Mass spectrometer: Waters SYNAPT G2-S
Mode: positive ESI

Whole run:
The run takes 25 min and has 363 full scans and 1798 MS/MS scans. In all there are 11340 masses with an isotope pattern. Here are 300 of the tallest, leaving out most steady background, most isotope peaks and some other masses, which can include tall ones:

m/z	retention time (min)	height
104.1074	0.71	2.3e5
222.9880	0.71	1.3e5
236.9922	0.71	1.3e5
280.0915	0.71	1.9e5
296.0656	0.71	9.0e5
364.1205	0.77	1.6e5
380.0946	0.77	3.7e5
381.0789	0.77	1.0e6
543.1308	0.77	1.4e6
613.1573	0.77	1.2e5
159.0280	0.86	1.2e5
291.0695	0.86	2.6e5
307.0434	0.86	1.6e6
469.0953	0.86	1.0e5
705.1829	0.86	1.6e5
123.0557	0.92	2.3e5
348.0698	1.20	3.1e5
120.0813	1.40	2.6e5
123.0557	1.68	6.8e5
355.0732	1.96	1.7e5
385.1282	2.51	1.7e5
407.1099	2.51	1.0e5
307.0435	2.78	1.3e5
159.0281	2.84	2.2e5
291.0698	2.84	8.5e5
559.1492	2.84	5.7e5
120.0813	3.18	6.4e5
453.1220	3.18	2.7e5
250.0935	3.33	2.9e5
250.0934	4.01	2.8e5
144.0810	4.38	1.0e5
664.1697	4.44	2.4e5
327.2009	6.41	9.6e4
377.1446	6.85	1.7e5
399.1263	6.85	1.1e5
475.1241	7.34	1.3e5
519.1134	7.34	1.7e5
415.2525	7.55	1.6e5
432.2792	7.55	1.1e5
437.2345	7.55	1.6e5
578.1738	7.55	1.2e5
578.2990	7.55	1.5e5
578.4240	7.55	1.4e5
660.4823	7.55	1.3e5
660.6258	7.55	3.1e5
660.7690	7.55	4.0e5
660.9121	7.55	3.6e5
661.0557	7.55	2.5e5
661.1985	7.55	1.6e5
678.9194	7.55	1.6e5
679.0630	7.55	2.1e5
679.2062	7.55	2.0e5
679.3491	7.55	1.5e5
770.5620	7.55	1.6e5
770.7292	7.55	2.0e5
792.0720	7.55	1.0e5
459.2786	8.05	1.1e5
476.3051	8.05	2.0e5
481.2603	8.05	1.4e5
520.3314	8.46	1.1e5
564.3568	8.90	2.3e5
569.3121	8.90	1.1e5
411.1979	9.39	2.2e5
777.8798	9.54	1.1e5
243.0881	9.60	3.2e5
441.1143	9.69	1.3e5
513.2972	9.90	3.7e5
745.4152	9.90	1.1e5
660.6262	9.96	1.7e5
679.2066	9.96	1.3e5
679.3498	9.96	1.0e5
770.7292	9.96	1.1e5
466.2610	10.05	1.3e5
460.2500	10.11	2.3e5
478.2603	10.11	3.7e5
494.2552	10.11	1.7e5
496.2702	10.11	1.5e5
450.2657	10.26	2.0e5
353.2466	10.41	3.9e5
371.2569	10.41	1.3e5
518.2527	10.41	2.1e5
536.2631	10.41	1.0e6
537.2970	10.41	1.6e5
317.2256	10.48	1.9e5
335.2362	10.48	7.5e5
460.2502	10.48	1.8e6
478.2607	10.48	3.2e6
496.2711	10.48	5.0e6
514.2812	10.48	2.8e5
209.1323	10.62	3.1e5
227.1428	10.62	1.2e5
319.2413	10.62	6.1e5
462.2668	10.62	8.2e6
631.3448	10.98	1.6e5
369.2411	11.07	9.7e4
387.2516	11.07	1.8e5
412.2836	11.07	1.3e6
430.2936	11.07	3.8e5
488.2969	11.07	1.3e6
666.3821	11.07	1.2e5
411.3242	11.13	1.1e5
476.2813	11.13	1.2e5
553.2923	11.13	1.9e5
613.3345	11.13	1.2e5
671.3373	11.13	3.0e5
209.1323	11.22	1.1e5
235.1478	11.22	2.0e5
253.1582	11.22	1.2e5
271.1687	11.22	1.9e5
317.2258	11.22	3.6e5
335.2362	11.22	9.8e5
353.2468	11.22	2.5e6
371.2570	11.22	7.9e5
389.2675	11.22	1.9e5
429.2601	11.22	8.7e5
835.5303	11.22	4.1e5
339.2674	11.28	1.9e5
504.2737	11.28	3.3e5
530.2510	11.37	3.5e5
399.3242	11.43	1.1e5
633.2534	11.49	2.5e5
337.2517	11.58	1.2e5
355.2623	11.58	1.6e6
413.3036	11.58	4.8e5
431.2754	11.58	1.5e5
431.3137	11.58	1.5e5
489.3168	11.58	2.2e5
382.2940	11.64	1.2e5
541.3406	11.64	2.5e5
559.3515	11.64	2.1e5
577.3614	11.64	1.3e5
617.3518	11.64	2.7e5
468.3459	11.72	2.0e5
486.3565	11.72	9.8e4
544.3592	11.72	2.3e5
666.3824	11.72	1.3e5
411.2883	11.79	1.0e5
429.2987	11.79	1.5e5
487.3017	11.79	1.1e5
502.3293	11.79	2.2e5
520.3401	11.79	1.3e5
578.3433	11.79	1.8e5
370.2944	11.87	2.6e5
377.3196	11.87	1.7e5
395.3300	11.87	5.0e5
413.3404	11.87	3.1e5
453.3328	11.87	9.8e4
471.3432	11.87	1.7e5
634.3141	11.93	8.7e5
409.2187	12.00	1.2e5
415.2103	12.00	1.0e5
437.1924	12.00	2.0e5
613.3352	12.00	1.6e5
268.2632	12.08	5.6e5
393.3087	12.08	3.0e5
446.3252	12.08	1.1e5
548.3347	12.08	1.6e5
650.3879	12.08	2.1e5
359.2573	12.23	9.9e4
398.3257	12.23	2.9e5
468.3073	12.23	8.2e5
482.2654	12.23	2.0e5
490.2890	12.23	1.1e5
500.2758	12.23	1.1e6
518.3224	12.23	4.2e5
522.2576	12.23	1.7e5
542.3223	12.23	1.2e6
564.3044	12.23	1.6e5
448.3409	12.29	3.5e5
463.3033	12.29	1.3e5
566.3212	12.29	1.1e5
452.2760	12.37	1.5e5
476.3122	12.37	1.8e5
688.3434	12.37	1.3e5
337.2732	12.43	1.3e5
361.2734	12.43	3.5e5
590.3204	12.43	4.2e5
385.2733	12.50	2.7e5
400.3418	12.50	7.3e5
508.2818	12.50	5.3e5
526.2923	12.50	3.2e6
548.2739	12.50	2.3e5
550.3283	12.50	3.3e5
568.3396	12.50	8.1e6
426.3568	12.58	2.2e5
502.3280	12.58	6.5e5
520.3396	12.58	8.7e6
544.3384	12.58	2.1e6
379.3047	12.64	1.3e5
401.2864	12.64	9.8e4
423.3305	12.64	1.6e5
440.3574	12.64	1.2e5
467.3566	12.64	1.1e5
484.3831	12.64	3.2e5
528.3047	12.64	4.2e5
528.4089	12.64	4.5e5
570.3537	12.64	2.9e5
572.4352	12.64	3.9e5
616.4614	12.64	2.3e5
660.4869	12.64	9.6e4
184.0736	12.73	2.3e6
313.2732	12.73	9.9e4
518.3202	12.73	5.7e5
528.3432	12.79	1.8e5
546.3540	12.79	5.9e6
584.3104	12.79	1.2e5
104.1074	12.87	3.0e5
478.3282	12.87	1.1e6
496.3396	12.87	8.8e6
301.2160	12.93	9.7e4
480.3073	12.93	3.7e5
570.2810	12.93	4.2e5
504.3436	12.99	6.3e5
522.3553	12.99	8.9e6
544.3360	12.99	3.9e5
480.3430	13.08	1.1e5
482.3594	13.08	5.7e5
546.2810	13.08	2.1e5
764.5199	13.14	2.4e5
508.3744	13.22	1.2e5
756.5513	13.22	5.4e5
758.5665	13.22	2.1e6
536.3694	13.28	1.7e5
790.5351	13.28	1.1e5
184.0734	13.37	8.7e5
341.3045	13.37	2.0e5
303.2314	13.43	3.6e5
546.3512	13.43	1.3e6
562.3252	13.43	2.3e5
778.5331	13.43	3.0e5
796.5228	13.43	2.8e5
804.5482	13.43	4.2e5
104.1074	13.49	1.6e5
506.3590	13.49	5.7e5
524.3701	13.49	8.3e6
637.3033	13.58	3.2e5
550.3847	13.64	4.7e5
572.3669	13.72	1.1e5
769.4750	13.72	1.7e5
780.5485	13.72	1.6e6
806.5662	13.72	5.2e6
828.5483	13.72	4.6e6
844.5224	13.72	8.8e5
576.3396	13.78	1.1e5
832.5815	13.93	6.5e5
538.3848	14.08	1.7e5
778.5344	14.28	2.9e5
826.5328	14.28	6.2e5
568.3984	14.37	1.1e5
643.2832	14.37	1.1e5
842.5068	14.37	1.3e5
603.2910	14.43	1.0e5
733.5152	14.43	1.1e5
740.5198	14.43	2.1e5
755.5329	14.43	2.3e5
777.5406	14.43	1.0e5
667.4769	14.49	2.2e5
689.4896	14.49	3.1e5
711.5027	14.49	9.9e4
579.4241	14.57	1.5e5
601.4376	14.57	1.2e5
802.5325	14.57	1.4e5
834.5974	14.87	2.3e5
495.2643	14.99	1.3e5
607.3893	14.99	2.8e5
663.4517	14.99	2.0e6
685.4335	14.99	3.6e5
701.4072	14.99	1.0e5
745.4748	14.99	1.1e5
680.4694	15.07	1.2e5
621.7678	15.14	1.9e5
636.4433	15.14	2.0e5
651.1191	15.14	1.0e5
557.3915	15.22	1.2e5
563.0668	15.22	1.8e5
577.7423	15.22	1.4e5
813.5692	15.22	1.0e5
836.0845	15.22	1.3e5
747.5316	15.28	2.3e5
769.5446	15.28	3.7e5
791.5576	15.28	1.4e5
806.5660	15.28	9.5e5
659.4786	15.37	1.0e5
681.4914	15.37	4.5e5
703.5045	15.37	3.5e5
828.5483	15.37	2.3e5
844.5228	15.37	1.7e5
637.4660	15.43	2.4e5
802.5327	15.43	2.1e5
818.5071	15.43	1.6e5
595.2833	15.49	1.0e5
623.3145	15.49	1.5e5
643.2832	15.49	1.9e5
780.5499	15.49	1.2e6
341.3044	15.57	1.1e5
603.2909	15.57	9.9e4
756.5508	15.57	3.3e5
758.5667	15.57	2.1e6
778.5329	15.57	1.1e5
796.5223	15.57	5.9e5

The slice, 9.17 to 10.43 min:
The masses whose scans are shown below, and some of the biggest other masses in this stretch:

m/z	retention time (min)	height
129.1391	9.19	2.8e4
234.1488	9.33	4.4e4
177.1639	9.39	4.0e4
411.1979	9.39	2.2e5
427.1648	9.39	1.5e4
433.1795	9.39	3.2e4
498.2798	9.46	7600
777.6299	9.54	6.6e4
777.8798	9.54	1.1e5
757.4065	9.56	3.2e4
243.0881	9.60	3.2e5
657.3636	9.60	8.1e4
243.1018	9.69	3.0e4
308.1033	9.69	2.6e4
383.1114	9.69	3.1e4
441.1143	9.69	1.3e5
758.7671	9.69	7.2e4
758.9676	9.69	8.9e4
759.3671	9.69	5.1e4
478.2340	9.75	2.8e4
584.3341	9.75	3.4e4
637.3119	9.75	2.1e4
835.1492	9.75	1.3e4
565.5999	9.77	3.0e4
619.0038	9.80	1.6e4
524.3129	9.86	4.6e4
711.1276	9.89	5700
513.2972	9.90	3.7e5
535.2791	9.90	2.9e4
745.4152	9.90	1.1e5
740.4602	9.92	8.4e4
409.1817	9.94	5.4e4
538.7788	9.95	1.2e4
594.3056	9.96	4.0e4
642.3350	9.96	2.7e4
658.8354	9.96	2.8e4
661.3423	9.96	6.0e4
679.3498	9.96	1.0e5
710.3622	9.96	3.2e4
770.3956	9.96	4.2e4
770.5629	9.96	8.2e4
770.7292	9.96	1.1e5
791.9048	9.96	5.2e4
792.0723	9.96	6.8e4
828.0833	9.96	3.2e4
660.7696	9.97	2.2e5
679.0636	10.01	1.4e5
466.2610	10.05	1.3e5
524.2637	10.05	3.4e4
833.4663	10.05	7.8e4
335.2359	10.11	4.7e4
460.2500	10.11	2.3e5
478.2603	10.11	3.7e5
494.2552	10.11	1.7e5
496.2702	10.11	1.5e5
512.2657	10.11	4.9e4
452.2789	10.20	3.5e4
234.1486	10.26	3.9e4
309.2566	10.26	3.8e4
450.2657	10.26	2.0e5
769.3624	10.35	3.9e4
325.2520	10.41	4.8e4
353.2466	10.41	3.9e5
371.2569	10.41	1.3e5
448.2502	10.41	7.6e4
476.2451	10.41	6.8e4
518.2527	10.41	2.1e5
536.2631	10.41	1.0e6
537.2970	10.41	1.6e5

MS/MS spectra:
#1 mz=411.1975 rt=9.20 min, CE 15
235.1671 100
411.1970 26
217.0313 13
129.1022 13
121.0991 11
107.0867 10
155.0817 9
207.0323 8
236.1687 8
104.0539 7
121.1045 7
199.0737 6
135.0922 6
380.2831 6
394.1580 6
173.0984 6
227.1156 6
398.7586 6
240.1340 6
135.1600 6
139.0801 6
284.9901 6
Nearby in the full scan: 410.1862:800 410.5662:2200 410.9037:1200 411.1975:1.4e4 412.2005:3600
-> Mass differences fit C6H8O6 to 235.1671. By mass alone: 135.0922 C8H11N2+.

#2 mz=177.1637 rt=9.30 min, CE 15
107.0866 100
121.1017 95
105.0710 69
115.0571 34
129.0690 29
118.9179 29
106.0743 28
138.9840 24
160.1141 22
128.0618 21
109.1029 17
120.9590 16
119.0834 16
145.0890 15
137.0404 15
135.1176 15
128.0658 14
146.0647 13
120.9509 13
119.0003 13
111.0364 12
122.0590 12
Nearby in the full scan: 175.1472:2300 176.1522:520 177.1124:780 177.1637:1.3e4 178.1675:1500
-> Best ion formula, uncertain: C13H21+. Some main peaks are unassigned, so the spectrum may be mixed.

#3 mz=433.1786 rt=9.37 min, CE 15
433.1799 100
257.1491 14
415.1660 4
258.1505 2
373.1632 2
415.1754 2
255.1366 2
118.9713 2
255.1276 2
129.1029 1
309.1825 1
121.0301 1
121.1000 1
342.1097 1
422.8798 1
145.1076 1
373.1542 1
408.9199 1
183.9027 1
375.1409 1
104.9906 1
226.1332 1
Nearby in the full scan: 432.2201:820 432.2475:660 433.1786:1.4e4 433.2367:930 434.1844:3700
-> Mass differences fit C6H8O6 to 257.1491. By mass alone: 129.1029 C6H13N2O+.

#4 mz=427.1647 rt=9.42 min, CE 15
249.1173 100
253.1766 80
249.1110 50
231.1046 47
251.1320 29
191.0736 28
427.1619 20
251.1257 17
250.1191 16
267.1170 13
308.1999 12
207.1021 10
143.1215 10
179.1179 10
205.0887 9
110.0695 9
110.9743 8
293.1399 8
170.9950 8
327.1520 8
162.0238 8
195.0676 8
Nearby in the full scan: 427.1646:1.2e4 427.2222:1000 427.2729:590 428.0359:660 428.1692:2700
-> Not annotated.

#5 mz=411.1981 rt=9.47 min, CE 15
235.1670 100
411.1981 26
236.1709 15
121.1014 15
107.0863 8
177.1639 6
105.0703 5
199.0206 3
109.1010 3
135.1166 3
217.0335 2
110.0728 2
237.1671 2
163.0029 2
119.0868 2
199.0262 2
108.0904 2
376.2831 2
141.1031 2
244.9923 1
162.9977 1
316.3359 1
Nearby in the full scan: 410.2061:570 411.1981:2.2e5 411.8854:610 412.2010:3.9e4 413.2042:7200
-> Likely formula C19H32O8 ([M+Na]+, ion C19H32NaO8+). Confidence 0.95.
Assigned peaks:
  105.0703 C8H9+
  107.0863 C8H11+
  121.1014 C9H13+
  177.1639 C13H21+
  235.1670 C13H24NaO2+
  411.1981 C19H32NaO8+ precursor

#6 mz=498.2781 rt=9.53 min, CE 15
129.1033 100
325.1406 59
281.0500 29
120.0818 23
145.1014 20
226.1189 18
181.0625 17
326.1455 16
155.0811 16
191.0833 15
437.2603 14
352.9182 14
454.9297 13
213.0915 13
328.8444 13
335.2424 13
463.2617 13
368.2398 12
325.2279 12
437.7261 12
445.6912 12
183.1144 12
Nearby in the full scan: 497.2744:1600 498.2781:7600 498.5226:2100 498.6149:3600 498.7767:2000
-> By mass alone: 145.1014 C11H13+, 129.1033 C6H13N2O+, 120.0818 C8H10N+. Commonly read as 120.0818 (phenylalanine immonium), though other structures fit. The spectrum may be mixed.

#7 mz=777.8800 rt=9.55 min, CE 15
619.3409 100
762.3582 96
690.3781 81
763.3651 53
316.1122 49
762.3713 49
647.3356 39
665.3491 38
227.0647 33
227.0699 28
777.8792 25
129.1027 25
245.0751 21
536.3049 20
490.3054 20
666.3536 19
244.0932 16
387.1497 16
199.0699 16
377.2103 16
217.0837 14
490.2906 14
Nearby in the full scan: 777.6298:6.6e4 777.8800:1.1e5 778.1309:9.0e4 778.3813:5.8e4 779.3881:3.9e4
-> By mass alone: 129.1027 C6H13N2O+. The spectrum may be mixed.

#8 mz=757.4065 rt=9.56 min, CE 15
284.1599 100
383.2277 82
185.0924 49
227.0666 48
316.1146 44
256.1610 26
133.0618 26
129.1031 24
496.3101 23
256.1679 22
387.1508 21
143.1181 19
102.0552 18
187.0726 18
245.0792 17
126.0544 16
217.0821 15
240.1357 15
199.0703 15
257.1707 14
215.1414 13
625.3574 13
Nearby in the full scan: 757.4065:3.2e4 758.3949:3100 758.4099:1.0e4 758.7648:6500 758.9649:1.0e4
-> By mass alone: 129.1031 C6H13N2O+, 102.0552 C4H8NO2+.

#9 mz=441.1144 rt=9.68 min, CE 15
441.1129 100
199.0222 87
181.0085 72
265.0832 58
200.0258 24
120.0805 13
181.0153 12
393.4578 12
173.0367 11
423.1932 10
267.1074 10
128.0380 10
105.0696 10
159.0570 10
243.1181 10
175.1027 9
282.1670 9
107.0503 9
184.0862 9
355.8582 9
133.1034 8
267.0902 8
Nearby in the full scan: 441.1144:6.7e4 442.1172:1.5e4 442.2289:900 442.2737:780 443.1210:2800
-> Mass differences fit C6H8O6 to 265.0832. By mass alone: 120.0805 C8H10N+, 105.0696 C8H9+. Commonly read as 120.0805 (phenylalanine immonium), though other structures fit.

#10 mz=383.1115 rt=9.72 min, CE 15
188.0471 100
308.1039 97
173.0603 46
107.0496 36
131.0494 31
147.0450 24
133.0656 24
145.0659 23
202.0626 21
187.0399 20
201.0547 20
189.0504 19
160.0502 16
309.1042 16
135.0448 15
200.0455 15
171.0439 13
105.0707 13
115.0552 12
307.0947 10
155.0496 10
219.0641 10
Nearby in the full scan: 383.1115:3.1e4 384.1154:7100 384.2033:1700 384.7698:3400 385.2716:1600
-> Likely formula C21H18O7 ([M+H]+, ion C21H19O7+). Confidence 0.81.
Assigned peaks:
  105.0707 C8H9+
  107.0496 C7H7O+
  115.0552 C9H7+
  131.0494 C9H7O+
  133.0656 C9H9O+
  135.0448 C8H7O2+
  145.0659 C10H9O+
  147.0450 C9H7O2+
  155.0496 C11H7O+
  171.0439 C11H7O2+
  173.0603 C11H9O2+
  187.0399 C11H7O3+
  188.0471 C11H8O3+•
  201.0547 C12H9O3+
  202.0626 C12H10O3+•
  308.1039 C19H16O4+•

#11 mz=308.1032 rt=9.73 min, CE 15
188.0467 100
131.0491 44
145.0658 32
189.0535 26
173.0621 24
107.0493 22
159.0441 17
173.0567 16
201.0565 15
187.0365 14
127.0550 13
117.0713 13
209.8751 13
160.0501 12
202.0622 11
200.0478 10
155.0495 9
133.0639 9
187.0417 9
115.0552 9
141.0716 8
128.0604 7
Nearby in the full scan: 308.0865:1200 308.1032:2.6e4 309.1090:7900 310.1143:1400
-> Comes out with scan 10, whose fragments include this mass, so it may be a piece formed before the scan. Without that clue: By mass alone: 127.0550 C10H7+, 115.0552 C9H7+, 107.0493 C7H7O+.

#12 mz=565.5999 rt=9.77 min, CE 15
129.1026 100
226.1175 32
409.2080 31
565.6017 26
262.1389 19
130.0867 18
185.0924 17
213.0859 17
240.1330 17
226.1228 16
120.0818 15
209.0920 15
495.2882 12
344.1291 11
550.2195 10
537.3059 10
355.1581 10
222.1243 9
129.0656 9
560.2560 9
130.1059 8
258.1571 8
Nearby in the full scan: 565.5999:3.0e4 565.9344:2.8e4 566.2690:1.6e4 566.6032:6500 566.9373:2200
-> By mass alone: 130.0867 C6H12NO2+, 129.1026 C6H13N2O+, 129.0656 C5H9N2O2+, 120.0818 C8H10N+. Commonly read as 120.0818 (phenylalanine immonium), though other structures fit. The spectrum may be mixed.

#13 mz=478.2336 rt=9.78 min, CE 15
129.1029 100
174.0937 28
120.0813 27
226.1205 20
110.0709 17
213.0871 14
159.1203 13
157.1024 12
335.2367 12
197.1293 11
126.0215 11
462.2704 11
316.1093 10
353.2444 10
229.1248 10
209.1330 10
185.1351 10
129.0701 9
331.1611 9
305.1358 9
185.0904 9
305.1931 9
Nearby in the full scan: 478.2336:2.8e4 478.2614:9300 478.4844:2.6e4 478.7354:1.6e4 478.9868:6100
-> By mass alone: 129.1029 C6H13N2O+, 129.0701 C10H9+, 120.0813 C8H10N+, 110.0709 C5H8N3+. Commonly read as 120.0813 (phenylalanine immonium), 110.0709 (histidine immonium), though other structures fit. The spectrum may be mixed.

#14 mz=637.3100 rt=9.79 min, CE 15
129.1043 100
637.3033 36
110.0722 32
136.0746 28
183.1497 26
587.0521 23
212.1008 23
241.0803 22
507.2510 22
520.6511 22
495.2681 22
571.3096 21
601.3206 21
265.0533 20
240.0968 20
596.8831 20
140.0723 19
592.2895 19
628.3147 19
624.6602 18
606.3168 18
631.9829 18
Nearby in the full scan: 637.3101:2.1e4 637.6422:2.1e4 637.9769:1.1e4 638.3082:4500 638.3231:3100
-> Unknown. The spectrum may be mixed.

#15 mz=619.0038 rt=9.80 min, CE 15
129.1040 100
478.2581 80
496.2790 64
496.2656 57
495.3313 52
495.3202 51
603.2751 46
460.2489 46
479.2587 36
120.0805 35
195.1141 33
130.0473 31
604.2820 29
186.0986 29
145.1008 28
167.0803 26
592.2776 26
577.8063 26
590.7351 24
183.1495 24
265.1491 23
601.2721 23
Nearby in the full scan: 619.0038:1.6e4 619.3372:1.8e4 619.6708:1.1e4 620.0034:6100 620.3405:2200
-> By mass alone: 120.0805 C8H10N+. Commonly read as 120.0805 (phenylalanine immonium), though other structures fit. The spectrum may be mixed.

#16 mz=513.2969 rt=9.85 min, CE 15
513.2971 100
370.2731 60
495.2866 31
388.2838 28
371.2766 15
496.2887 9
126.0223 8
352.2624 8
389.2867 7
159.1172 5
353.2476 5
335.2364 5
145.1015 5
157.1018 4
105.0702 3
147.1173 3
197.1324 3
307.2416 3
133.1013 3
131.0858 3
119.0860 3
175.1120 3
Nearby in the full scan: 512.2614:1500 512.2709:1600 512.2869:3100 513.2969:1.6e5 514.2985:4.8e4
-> By mass alone: 159.1172 C12H15+, 157.1018 C12H13+, 147.1173 C11H15+, 145.1015 C11H13+, 105.0702 C8H9+.

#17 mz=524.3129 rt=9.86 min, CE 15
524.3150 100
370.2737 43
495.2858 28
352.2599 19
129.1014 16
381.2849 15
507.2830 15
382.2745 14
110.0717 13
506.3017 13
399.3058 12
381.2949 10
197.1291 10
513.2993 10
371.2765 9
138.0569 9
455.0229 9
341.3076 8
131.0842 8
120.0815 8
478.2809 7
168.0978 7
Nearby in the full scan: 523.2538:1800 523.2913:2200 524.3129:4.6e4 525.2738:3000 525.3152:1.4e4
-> By mass alone: 120.0815 C8H10N+, 110.0717 C5H8N3+. Commonly read as 120.0815 (phenylalanine immonium), 110.0717 (histidine immonium), though other structures fit.

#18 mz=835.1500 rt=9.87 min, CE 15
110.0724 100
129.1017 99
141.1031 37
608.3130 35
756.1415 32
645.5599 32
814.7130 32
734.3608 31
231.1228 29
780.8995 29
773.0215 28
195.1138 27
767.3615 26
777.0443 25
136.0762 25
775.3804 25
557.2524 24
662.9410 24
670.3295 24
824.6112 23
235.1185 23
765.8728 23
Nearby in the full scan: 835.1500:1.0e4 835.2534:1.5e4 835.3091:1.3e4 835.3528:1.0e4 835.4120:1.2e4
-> By mass alone: 141.1031 C7H13N2O+, 136.0762 C8H10NO+. Commonly read as 136.0762 (tyrosine immonium), though other structures fit. The spectrum may be mixed.

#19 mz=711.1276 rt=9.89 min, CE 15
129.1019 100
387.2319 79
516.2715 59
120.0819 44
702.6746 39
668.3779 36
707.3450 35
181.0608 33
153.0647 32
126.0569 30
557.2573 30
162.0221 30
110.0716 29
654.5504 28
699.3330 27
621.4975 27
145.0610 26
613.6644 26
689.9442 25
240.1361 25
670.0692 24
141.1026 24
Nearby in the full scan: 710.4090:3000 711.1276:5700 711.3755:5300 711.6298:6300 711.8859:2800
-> By mass alone: 145.0610 C5H9N2O3+, 141.1026 C7H13N2O+, 120.0819 C8H10N+, 110.0716 C5H8N3+. Commonly read as 120.0819 (phenylalanine immonium), 110.0716 (histidine immonium), though other structures fit. The spectrum may be mixed.

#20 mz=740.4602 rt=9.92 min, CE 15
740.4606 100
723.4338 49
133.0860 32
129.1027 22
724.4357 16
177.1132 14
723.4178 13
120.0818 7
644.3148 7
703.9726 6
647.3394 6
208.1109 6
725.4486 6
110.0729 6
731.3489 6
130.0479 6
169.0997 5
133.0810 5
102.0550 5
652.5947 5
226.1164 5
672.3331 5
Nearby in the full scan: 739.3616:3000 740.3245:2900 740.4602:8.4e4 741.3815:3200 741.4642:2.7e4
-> Ion C43H63N3NaO6+; neutral C43H63N3O6, RDBE 14; structure open.
Assigned peaks:
  102.0550 C4H8NO2+
  120.0818 C8H10N+
  129.1027 C6H13N2O+
  130.0479 C3H9NNaO3+
  208.1109 C13H15NNa+
  226.1164 C8H17N3NaO3+
  723.4338 C43H60N2NaO6+
  740.4606 C43H63N3NaO6+ precursor

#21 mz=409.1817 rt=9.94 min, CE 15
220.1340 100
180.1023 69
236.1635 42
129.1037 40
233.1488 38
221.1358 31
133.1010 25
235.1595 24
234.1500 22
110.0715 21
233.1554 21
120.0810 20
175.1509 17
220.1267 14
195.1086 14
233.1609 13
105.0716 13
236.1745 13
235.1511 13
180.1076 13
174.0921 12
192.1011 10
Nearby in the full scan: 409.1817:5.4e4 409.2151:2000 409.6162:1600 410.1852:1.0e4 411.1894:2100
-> By mass alone: 133.1010 C10H13+, 120.0810 C8H10N+, 110.0715 C5H8N3+. Commonly read as 120.0810 (phenylalanine immonium), 110.0715 (histidine immonium), though other structures fit.

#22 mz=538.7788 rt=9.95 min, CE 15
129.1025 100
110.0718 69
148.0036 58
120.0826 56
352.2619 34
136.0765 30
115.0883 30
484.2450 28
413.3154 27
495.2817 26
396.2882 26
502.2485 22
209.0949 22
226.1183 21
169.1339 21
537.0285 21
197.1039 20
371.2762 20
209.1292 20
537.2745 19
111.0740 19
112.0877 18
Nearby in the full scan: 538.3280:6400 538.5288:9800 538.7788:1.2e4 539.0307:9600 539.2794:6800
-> By mass alone: 136.0765 C8H10NO+, 129.1025 C6H13N2O+, 110.0718 C5H8N3+. Commonly read as 136.0765 (tyrosine immonium), 110.0718 (histidine immonium), though other structures fit. The spectrum may be mixed.

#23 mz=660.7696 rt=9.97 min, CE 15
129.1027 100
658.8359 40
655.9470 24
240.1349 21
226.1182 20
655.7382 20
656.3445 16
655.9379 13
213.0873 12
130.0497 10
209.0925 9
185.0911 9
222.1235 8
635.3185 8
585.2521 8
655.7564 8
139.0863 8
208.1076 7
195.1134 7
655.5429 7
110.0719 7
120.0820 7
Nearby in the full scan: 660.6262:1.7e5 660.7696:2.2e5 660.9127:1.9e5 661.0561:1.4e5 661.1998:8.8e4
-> By mass alone: 130.0497 C5H8NO3+, 129.1027 C6H13N2O+. The spectrum may be mixed.

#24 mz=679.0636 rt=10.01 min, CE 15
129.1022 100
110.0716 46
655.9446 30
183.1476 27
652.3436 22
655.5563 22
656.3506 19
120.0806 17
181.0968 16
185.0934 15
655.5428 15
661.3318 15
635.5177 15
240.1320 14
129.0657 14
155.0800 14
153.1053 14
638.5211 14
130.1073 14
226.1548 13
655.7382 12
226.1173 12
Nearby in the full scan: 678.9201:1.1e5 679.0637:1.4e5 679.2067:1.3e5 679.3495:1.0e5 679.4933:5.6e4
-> By mass alone: 129.0657 C5H9N2O2+, 120.0806 C8H10N+, 110.0716 C5H8N3+. Commonly read as 120.0806 (phenylalanine immonium), 110.0716 (histidine immonium), though other structures fit. The spectrum may be mixed.

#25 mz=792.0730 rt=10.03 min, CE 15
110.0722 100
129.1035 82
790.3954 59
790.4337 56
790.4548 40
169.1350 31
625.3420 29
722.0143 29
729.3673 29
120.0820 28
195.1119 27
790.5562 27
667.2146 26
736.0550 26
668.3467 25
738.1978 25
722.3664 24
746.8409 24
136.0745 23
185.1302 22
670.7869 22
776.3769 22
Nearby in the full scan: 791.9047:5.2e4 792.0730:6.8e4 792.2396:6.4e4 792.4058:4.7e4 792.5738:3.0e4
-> Unassigned. The spectrum may be mixed.

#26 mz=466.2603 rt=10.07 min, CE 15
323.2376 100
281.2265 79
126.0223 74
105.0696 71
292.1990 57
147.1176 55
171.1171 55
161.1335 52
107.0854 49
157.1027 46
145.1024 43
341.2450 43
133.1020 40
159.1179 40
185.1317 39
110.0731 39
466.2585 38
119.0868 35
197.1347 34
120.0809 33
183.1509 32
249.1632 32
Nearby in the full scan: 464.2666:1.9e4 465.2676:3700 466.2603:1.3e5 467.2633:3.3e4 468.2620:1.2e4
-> Best ion formula, uncertain: C25H40NO5S+. Confidence 0.89.
Assigned peaks:
  105.0696 C8H9+
  107.0854 C8H11+
  119.0868 C9H11+
  120.0809 C8H10N+
  126.0223 C2H8NO3S+
  133.1020 C10H13+
  145.1024 C11H13+
  147.1176 C11H15+
  159.1179 C12H15+
  161.1335 C12H17+
  171.1171 C13H15+
  281.2265 C21H29+
  323.2376 C23H31O+
  466.2585 C25H40NO5S+ precursor

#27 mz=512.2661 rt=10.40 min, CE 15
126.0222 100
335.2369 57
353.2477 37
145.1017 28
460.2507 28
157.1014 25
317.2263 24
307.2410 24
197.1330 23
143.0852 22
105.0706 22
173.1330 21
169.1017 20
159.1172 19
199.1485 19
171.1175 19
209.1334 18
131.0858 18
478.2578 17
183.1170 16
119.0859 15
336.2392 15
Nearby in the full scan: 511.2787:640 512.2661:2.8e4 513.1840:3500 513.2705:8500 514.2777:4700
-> Best ion formula, uncertain: C26H42NO7S+. Confidence 0.86.
Assigned peaks:
  105.0706 C8H9+
  119.0859 C9H11+
  126.0222 C2H8NO3S+
  131.0858 C10H11+
  143.0852 C11H11+
  145.1017 C11H13+
  157.1014 C12H13+
  159.1172 C12H15+
  169.1017 C13H13+
  171.1175 C13H15+
  173.1330 C13H17+
  183.1170 C14H15+
  197.1330 C15H17+
  199.1485 C15H19+
  209.1334 C16H17+
  317.2263 C24H29+
  335.2369 C24H31O+
  353.2477 C24H33O2+
  460.2507 C23H40O7S+•

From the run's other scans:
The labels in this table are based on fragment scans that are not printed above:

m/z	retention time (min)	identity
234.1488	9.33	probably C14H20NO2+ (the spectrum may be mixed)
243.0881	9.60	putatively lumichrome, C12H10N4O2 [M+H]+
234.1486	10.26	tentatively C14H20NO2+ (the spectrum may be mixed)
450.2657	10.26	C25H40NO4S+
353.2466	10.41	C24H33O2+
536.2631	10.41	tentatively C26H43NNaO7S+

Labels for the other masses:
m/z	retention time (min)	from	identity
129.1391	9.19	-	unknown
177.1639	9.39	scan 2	tentatively C13H21+ (the spectrum may be mixed)
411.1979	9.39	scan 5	probably C19H32O8 [M+Na]+
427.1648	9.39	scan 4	unknown
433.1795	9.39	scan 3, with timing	probably [M+2Na-H]+ of the molecule that gives 411.1979 (C19H32O8)
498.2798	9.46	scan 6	unknown
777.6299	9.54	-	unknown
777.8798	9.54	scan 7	unknown
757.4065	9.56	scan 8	unknown
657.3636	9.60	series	probably an ethoxylated polymer, in a series with steps of C2H4O
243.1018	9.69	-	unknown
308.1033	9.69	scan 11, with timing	probably an in-source fragment of the molecule that gives 383.1114 (C21H18O7)
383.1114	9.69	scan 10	probably C21H18O7 [M+H]+
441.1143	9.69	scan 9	unknown
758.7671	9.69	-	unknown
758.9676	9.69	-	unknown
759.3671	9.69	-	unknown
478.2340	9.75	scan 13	unknown
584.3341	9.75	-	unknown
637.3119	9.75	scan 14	unknown
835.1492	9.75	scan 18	unknown
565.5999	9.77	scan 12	unknown
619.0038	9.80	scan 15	unknown
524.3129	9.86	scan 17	unknown
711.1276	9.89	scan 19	unknown
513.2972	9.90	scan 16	unknown
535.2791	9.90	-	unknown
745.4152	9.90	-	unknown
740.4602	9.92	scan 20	C43H63N3NaO6+
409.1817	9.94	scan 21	unknown
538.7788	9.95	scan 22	unknown
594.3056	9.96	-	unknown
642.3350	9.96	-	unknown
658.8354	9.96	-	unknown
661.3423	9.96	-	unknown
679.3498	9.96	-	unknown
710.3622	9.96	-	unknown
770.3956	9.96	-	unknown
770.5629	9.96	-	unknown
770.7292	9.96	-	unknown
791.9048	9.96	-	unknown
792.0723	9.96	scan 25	unknown
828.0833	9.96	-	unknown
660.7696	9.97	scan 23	unknown
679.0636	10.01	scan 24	unknown
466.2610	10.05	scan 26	tentatively C25H40NO5S+
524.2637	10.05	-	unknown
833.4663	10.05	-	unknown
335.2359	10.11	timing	probably an in-source fragment of the molecule that gives 512.2657 (tentatively C26H42NO7S+)
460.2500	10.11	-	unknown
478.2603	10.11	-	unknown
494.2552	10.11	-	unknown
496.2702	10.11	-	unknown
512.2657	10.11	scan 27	tentatively C26H42NO7S+
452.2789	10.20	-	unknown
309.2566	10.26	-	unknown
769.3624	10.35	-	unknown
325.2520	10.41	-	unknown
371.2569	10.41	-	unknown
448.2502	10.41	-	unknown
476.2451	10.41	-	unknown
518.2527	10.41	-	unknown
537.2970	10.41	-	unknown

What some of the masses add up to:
- At 9.39 min, 2 masses probably come from one molecule, C19H32O8: 411.1979 [M+Na]+ and 433.1795 [M+2Na-H]+.
- At 9.69 min, 2 masses probably come from one molecule, C21H18O7: 383.1114 [M+H]+ and 308.1033 fragment.